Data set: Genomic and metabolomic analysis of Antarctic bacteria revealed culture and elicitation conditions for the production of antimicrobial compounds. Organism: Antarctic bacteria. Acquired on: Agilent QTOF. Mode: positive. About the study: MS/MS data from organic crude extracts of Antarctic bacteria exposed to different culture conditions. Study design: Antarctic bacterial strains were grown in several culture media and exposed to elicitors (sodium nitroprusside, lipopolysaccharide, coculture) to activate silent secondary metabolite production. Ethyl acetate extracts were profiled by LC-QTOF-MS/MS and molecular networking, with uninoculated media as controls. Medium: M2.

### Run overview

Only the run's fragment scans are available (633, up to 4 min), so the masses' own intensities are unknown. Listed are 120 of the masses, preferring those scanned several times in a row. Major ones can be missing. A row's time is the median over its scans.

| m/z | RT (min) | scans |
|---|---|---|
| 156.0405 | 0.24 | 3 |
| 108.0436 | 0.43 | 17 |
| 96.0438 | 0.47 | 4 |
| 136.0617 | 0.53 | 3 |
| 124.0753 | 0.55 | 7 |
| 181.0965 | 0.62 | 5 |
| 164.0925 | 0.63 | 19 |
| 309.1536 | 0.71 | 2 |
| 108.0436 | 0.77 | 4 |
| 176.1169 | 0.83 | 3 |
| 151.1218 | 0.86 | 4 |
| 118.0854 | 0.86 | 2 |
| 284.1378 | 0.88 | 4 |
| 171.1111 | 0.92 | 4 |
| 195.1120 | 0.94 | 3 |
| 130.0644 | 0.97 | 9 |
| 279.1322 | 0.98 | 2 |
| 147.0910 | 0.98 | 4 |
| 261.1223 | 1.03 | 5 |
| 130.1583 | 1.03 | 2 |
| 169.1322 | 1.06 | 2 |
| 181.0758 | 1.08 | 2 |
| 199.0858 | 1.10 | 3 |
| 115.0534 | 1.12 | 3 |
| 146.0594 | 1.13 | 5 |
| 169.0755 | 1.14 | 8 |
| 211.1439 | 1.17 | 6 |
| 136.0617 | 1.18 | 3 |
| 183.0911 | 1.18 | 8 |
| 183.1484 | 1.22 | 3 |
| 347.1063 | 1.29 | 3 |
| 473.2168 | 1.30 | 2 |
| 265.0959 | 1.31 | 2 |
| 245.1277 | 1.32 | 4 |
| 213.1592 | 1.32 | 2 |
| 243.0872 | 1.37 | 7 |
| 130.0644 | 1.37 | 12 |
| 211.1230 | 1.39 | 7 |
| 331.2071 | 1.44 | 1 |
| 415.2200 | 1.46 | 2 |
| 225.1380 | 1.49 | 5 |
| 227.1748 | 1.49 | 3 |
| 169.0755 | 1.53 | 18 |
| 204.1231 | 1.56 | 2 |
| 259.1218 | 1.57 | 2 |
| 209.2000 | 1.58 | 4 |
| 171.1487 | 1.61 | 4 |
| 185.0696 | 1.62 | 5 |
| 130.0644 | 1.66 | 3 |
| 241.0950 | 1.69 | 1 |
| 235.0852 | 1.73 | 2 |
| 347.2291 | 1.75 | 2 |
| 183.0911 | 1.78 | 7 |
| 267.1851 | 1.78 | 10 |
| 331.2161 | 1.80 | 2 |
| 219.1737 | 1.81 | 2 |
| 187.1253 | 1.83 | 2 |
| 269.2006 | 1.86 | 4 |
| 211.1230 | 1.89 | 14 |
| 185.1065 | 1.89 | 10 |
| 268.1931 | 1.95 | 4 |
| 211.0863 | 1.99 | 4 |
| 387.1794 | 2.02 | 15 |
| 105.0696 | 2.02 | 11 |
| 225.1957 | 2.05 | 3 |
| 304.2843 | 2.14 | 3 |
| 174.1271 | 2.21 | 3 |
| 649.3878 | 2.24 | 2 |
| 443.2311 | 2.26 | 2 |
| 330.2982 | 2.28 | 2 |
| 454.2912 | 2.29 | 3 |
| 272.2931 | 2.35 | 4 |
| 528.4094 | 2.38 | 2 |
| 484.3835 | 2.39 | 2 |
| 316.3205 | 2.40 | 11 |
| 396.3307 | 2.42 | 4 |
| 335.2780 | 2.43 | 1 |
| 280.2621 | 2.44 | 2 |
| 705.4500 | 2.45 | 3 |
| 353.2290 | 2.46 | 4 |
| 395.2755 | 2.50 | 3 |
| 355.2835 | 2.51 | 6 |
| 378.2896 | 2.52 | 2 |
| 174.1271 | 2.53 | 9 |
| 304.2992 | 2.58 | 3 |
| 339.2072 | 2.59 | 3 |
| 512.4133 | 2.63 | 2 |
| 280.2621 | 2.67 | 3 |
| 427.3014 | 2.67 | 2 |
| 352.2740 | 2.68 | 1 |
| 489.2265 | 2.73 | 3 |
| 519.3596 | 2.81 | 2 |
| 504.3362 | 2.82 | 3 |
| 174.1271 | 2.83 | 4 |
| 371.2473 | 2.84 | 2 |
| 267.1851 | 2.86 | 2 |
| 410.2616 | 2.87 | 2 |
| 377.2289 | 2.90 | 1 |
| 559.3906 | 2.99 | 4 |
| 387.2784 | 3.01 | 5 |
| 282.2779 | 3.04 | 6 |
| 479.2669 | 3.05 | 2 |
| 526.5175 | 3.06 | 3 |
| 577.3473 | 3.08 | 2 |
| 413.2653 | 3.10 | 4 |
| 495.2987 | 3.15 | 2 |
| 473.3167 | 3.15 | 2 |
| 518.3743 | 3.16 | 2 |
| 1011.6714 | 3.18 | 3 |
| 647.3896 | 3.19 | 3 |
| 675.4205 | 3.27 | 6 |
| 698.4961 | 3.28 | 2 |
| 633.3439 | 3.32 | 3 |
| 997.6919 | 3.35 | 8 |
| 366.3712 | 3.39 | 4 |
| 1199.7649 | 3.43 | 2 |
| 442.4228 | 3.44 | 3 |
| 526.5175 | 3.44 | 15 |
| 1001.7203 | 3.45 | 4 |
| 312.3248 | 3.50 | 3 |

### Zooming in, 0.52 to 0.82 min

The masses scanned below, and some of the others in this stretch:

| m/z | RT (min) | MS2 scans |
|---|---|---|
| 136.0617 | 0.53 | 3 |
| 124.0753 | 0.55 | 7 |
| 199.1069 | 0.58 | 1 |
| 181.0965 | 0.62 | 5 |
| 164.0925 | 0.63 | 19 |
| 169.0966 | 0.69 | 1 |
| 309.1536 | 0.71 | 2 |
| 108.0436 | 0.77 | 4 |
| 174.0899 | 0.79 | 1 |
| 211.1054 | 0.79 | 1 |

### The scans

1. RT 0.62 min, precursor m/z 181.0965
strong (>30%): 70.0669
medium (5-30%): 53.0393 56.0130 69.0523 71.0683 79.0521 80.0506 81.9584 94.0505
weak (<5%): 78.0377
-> Composition C9H13N2O2+; not identified further. A better scan would help confirm this. Much of the strong signal is not assigned to this ion.

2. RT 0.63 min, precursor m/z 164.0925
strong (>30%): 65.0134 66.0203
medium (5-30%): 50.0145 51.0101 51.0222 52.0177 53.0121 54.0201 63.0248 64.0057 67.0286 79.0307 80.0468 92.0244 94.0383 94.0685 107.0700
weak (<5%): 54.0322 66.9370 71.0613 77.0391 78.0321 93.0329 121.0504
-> [M+H]+ of C7H9N5; best candidate, uncertain: 6-dimethylaminopurine, CN(C)c1ncnc2nc[nH]c12. Estimated probability 0.53.
Peak assignments: 94.0383 = C4H4N3+ (loss of C3H6N2); 92.0244 = C4H2N3+ (loss of C3H8N2); 67.0286 = C3H3N2+ (loss of C4H7N3); 65.0134 = C3HN2+ (loss of C4H9N3); 52.0177 = C3H2N+ (loss of C4H8N4); 51.0222 = C4H3+ (loss of C3H7N5)
Chance of each structure for C7H9N5 [M+H]+: 6-dimethylaminopurine, CN(C)c1ncnc2nc[nH]c12, p=0.53; N,N-dimethylpurin-4-amine, CN(C)C12N=CN=CC1=NC=N2, p=0.05; something else, p=0.42

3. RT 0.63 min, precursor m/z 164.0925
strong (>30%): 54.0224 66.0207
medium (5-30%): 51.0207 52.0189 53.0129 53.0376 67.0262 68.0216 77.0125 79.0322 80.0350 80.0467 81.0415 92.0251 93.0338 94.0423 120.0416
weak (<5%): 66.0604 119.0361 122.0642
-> [M+H]+ of C7H9N5; best candidate, uncertain: 6-dimethylaminopurine, CN(C)c1ncnc2nc[nH]c12. Estimated probability 0.53.
Peak assignments: 92.0251 = C4H2N3+ (loss of C3H8N2); 77.0125 = C4HN2+ (loss of C3H9N3); 53.0376 = C4H5+ (loss of C3H5N5); 53.0129 = C2HN2+ (loss of C5H9N3); 52.0189 = C3H2N+ (loss of C4H8N4)
Chance of each structure for C7H9N5 [M+H]+: 6-dimethylaminopurine, CN(C)c1ncnc2nc[nH]c12, p=0.53; N,N-dimethylpurin-4-amine, CN(C)C12N=CN=CC1=NC=N2, p=0.03; something else, p=0.44

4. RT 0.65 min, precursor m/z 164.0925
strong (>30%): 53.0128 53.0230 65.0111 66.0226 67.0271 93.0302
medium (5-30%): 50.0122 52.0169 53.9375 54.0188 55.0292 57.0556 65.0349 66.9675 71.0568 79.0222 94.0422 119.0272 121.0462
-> Composition C7H10N5+; not identified further. A better scan would help confirm this. Much of the strong signal is not assigned to this ion.

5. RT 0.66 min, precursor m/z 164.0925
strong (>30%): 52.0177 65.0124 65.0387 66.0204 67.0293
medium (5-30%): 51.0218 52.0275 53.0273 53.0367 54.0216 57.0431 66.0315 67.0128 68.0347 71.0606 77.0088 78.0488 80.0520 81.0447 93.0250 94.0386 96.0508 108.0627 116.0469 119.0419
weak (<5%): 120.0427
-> [M+H]+ of C7H9N5, probably 6-dimethylaminopurine, CN(C)c1ncnc2nc[nH]c12. Estimated probability 0.77.
Peak assignments: 94.0386 = C4H4N3+ (loss of C3H6N2); 81.0447 = C4H5N2+ (loss of C3H5N3); 71.0606 = C3H7N2+ (loss of C4H3N3); 67.0293 = C3H3N2+ (loss of C4H7N3); 65.0124 = C3HN2+ (loss of C4H9N3); 57.0431 = C2H5N2+ (loss of C5H5N3); 52.0177 = C3H2N+ (loss of C4H8N4); 51.0218 = C4H3+ (loss of C3H7N5)
Chance of each structure for C7H9N5 [M+H]+: 6-dimethylaminopurine, CN(C)c1ncnc2nc[nH]c12, p=0.77; N'-(5-cyano-1H-imidazol-4-yl)-N,N-dimethylmethanimidamide, CN(C)C=Nc1nc[nH]c1C#N, p=0.05; N,N-dimethylpyrazolo[1,5-a][1,3,5]triazin-4-amine, CN(C)c1ncnc2ccnn12, p=0.04; something else, p=0.14

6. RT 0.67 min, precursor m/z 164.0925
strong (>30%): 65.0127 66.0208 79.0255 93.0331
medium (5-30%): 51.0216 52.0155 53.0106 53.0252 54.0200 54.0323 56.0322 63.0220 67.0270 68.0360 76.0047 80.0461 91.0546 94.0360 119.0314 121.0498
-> [M+H]+ of C7H9N5; best candidate, uncertain: 6-dimethylaminopurine, CN(C)c1ncnc2nc[nH]c12. Estimated probability 0.54.
Peak assignments: 121.0498 = C5H5N4+ (loss of C2H5N); 65.0127 = C3HN2+ (loss of C4H9N3); 54.0323 = C3H4N+ (loss of C4H6N4); 51.0216 = C4H3+ (loss of C3H7N5)
Chance of each structure for C7H9N5 [M+H]+: 6-dimethylaminopurine, CN(C)c1ncnc2nc[nH]c12, p=0.54; N,N-dimethylpurin-4-amine, CN(C)C12N=CN=CC1=NC=N2, p=0.05; something else, p=0.41

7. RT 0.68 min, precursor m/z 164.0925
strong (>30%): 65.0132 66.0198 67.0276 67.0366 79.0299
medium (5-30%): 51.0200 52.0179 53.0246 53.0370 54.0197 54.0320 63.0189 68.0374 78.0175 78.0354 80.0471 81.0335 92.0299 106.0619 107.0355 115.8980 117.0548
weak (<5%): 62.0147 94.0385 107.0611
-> Ion C7H10N5+, likely [M+H]+ of C7H9N5; structure open. Estimated probability 0.89.
Peak assignments: 107.0355 = C4H3N4+ (loss of C3H7N); 79.0299 = C4H3N2+ (loss of C3H7N3); 67.0276 = C3H3N2+ (loss of C4H7N3); 65.0132 = C3HN2+ (loss of C4H9N3); 54.0320 = C3H4N+ (loss of C4H6N4); 53.0370 = C4H5+ (loss of C3H5N5); 52.0179 = C3H2N+ (loss of C4H8N4)

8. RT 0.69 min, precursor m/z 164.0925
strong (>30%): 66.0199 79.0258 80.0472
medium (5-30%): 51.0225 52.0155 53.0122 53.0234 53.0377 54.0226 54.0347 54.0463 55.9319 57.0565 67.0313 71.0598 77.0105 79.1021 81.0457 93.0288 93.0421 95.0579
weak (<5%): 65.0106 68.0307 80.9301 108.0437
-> Ion C7H10N5+, likely [M+H]+ of C7H9N5; structure open. Estimated probability 0.73.
Peak assignments: 81.0457 = C4H5N2+ (loss of C3H5N3); 71.0598 = C3H7N2+ (loss of C4H3N3); 54.0347 = C3H4N+ (loss of C4H6N4); 53.0377 = C4H5+ (loss of C3H5N5); 53.0122 = C2HN2+ (loss of C5H9N3); 51.0225 = C4H3+ (loss of C3H7N5)
Chance of each structure: 3,9-dimethyladenine, Cn1cnc2c(N)nc[n+](C)c21 as [M]+, p=0.09; 5,7-dimethyl-[1,2,4]triazolo[1,5-a]pyrimidin-2-amine, Cc1cc(C)n2nc(N)nc2n1 as [M+H]+, p=0.08; something else, p=0.83

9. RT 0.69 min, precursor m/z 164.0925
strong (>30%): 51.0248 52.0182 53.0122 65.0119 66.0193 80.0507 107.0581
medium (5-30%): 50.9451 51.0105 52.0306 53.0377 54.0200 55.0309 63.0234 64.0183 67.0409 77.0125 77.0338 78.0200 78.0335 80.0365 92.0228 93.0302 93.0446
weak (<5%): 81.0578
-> Best ion formula, uncertain: C7H10N5+. Estimated probability 0.60.
Peak assignments: 93.0446 = C5H5N2+ (loss of C2H5N3); 92.0228 = C4H2N3+ (loss of C3H8N2); 80.0507 = C5H6N+ (loss of C2H4N4); 78.0335 = C5H4N+ (loss of C2H6N4); 77.0125 = C4HN2+ (loss of C3H9N3); 65.0119 = C3HN2+ (loss of C4H9N3); 64.0183 = C4H2N+ (loss of C3H8N4); 53.0377 = C4H5+ (loss of C3H5N5); 53.0122 = C2HN2+ (loss of C5H9N3); 52.0182 = C3H2N+ (loss of C4H8N4)

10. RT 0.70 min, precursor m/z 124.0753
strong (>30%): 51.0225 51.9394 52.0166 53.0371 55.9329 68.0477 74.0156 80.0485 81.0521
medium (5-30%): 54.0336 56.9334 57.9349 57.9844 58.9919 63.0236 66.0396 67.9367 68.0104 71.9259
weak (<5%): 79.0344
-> Ion C7H10NO+, likely [M+H]+ of C7H9NO; structure open. A better scan would help confirm this. Estimated probability 0.91.
Peak assignments: 80.0485 = C5H6N+ (loss of C2H4O); 68.0477 = C4H6N+ (loss of C3H4O); 63.0236 = C5H3+ (loss of C2H7NO); 54.0336 = C3H4N+ (loss of C4H6O); 53.0371 = C4H5+ (loss of C3H5NO); 52.0166 = C3H2N+ (loss of C4H8O); 51.0225 = C4H3+ (loss of C3H7NO)

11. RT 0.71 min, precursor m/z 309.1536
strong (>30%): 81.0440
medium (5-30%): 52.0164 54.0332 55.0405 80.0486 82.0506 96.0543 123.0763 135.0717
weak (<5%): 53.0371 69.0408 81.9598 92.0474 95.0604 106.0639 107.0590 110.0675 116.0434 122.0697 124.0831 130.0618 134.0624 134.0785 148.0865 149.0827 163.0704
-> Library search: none. Formula candidates: C14H21N4O4+ 0.10. Low-mass fragments fit 54.0332 C3H4N+, 52.0164 C3H2N+.

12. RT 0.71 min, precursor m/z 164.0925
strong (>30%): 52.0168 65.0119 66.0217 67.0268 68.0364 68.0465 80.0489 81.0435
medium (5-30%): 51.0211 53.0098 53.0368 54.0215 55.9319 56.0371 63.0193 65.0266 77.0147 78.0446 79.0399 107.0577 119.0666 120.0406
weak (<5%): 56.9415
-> Best ion formula, uncertain: C7H10N5+. Estimated probability 0.81.
Peak assignments: 81.0435 = C4H5N2+ (loss of C3H5N3); 80.0489 = C5H6N+ (loss of C2H4N4); 77.0147 = C4HN2+ (loss of C3H9N3); 65.0119 = C3HN2+ (loss of C4H9N3); 53.0368 = C4H5+ (loss of C3H5N5); 52.0168 = C3H2N+ (loss of C4H8N4)
Chance of each structure: 3,9-dimethyladenine, Cn1cnc2c(N)nc[n+](C)c21 as [M]+, p=0.23; 5,7-dimethyl-[1,2,4]triazolo[1,5-a]pyrimidin-2-amine, Cc1cc(C)n2nc(N)nc2n1 as [M+H]+, p=0.13; something else, p=0.64

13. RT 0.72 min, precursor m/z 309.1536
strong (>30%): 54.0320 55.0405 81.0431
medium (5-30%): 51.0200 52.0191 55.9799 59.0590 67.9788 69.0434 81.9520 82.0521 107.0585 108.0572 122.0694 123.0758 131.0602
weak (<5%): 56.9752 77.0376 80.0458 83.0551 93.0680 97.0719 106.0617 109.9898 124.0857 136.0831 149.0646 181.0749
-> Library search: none. Formula: undetermined. Low-mass fragments fit 69.0434 C3H5N2+, 59.0590 C2H7N2+, 52.0191 C3H2N+.

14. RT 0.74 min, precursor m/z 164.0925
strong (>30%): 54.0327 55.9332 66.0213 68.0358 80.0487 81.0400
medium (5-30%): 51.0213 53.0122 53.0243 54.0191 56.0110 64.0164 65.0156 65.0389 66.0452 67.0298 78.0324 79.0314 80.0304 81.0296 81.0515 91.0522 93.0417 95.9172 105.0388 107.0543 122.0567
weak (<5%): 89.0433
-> Ion C7H10N5+, likely [M+H]+ of C7H9N5; structure open. Estimated probability 0.89.
Peak assignments: 80.0487 = C5H6N+ (loss of C2H4N4); 78.0324 = C5H4N+ (loss of C2H6N4); 67.0298 = C3H3N2+ (loss of C4H7N3); 64.0164 = C4H2N+ (loss of C3H8N4); 54.0327 = C3H4N+ (loss of C4H6N4); 53.0122 = C2HN2+ (loss of C5H9N3); 51.0213 = C4H3+ (loss of C3H7N5)
Chance of each structure: 3,9-dimethyladenine, Cn1cnc2c(N)nc[n+](C)c21 as [M]+, p=0.10; 5,7-dimethyl-[1,2,4]triazolo[1,5-a]pyrimidin-2-amine, Cc1cc(C)n2nc(N)nc2n1 as [M+H]+, p=0.09; something else, p=0.81

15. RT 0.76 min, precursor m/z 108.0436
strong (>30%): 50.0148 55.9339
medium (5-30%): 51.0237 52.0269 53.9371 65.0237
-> Composition C6H6NO+; not identified further. A better scan would help confirm this. Much of the strong signal is not assigned to this ion.

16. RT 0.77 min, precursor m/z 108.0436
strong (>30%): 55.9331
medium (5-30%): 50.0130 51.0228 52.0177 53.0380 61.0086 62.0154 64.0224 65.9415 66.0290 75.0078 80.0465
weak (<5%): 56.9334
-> Best ion formula, uncertain: C6H6NO+. A better scan would help confirm this. Much of the strong signal is not assigned to this ion.

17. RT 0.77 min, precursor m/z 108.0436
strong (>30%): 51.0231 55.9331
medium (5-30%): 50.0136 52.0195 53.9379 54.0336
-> Best ion formula, uncertain: C6H6NO+. A better scan would help confirm this. Much of the strong signal is not assigned to this ion.

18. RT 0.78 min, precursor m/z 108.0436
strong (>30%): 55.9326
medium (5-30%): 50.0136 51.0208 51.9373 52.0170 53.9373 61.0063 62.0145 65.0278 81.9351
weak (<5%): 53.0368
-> Best ion formula, uncertain: C6H6NO+. A better scan would help confirm this. Much of the strong signal is not assigned to this ion.

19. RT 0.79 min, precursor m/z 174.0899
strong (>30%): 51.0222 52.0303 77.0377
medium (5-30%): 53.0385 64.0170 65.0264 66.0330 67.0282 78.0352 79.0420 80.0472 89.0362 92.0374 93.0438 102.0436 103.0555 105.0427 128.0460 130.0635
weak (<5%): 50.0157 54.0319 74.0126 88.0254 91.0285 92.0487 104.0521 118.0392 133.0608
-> Best ion formula, uncertain: C11H12NO+. Estimated probability 0.51.
Peak assignments: 130.0635 = C9H8N+ (loss of C2H4O); 103.0555 = C8H7+ (loss of C3H5NO); 92.0487 = C6H6N+ (loss of C5H6O); 78.0352 = C5H4N+ (loss of C6H8O); 77.0377 = C6H5+ (loss of C5H7NO); 66.0330 = C4H4N+ (loss of C7H8O); 64.0170 = C4H2N+ (loss of C7H10O); 53.0385 = C4H5+ (loss of C7H7NO); 51.0222 = C4H3+ (loss of C7H9NO)

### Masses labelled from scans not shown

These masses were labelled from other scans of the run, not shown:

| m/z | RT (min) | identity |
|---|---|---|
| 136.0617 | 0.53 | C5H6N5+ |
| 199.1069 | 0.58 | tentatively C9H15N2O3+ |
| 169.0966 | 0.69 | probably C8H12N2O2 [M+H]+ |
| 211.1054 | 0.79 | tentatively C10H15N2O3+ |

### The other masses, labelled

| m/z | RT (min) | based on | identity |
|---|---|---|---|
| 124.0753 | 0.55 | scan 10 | probably C7H9NO [M+H]+ |
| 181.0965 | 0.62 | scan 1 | probably C9H13N2O2+ (the spectrum may be mixed) |
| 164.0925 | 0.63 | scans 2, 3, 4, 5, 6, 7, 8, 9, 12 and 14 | likely 6-dimethylaminopurine, C7H9N5 [M+H]+ |
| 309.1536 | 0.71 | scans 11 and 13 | not assigned |
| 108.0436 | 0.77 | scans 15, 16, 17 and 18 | probably C6H6NO+ (the spectrum may be mixed) |
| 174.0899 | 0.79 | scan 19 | tentatively C11H12NO+ |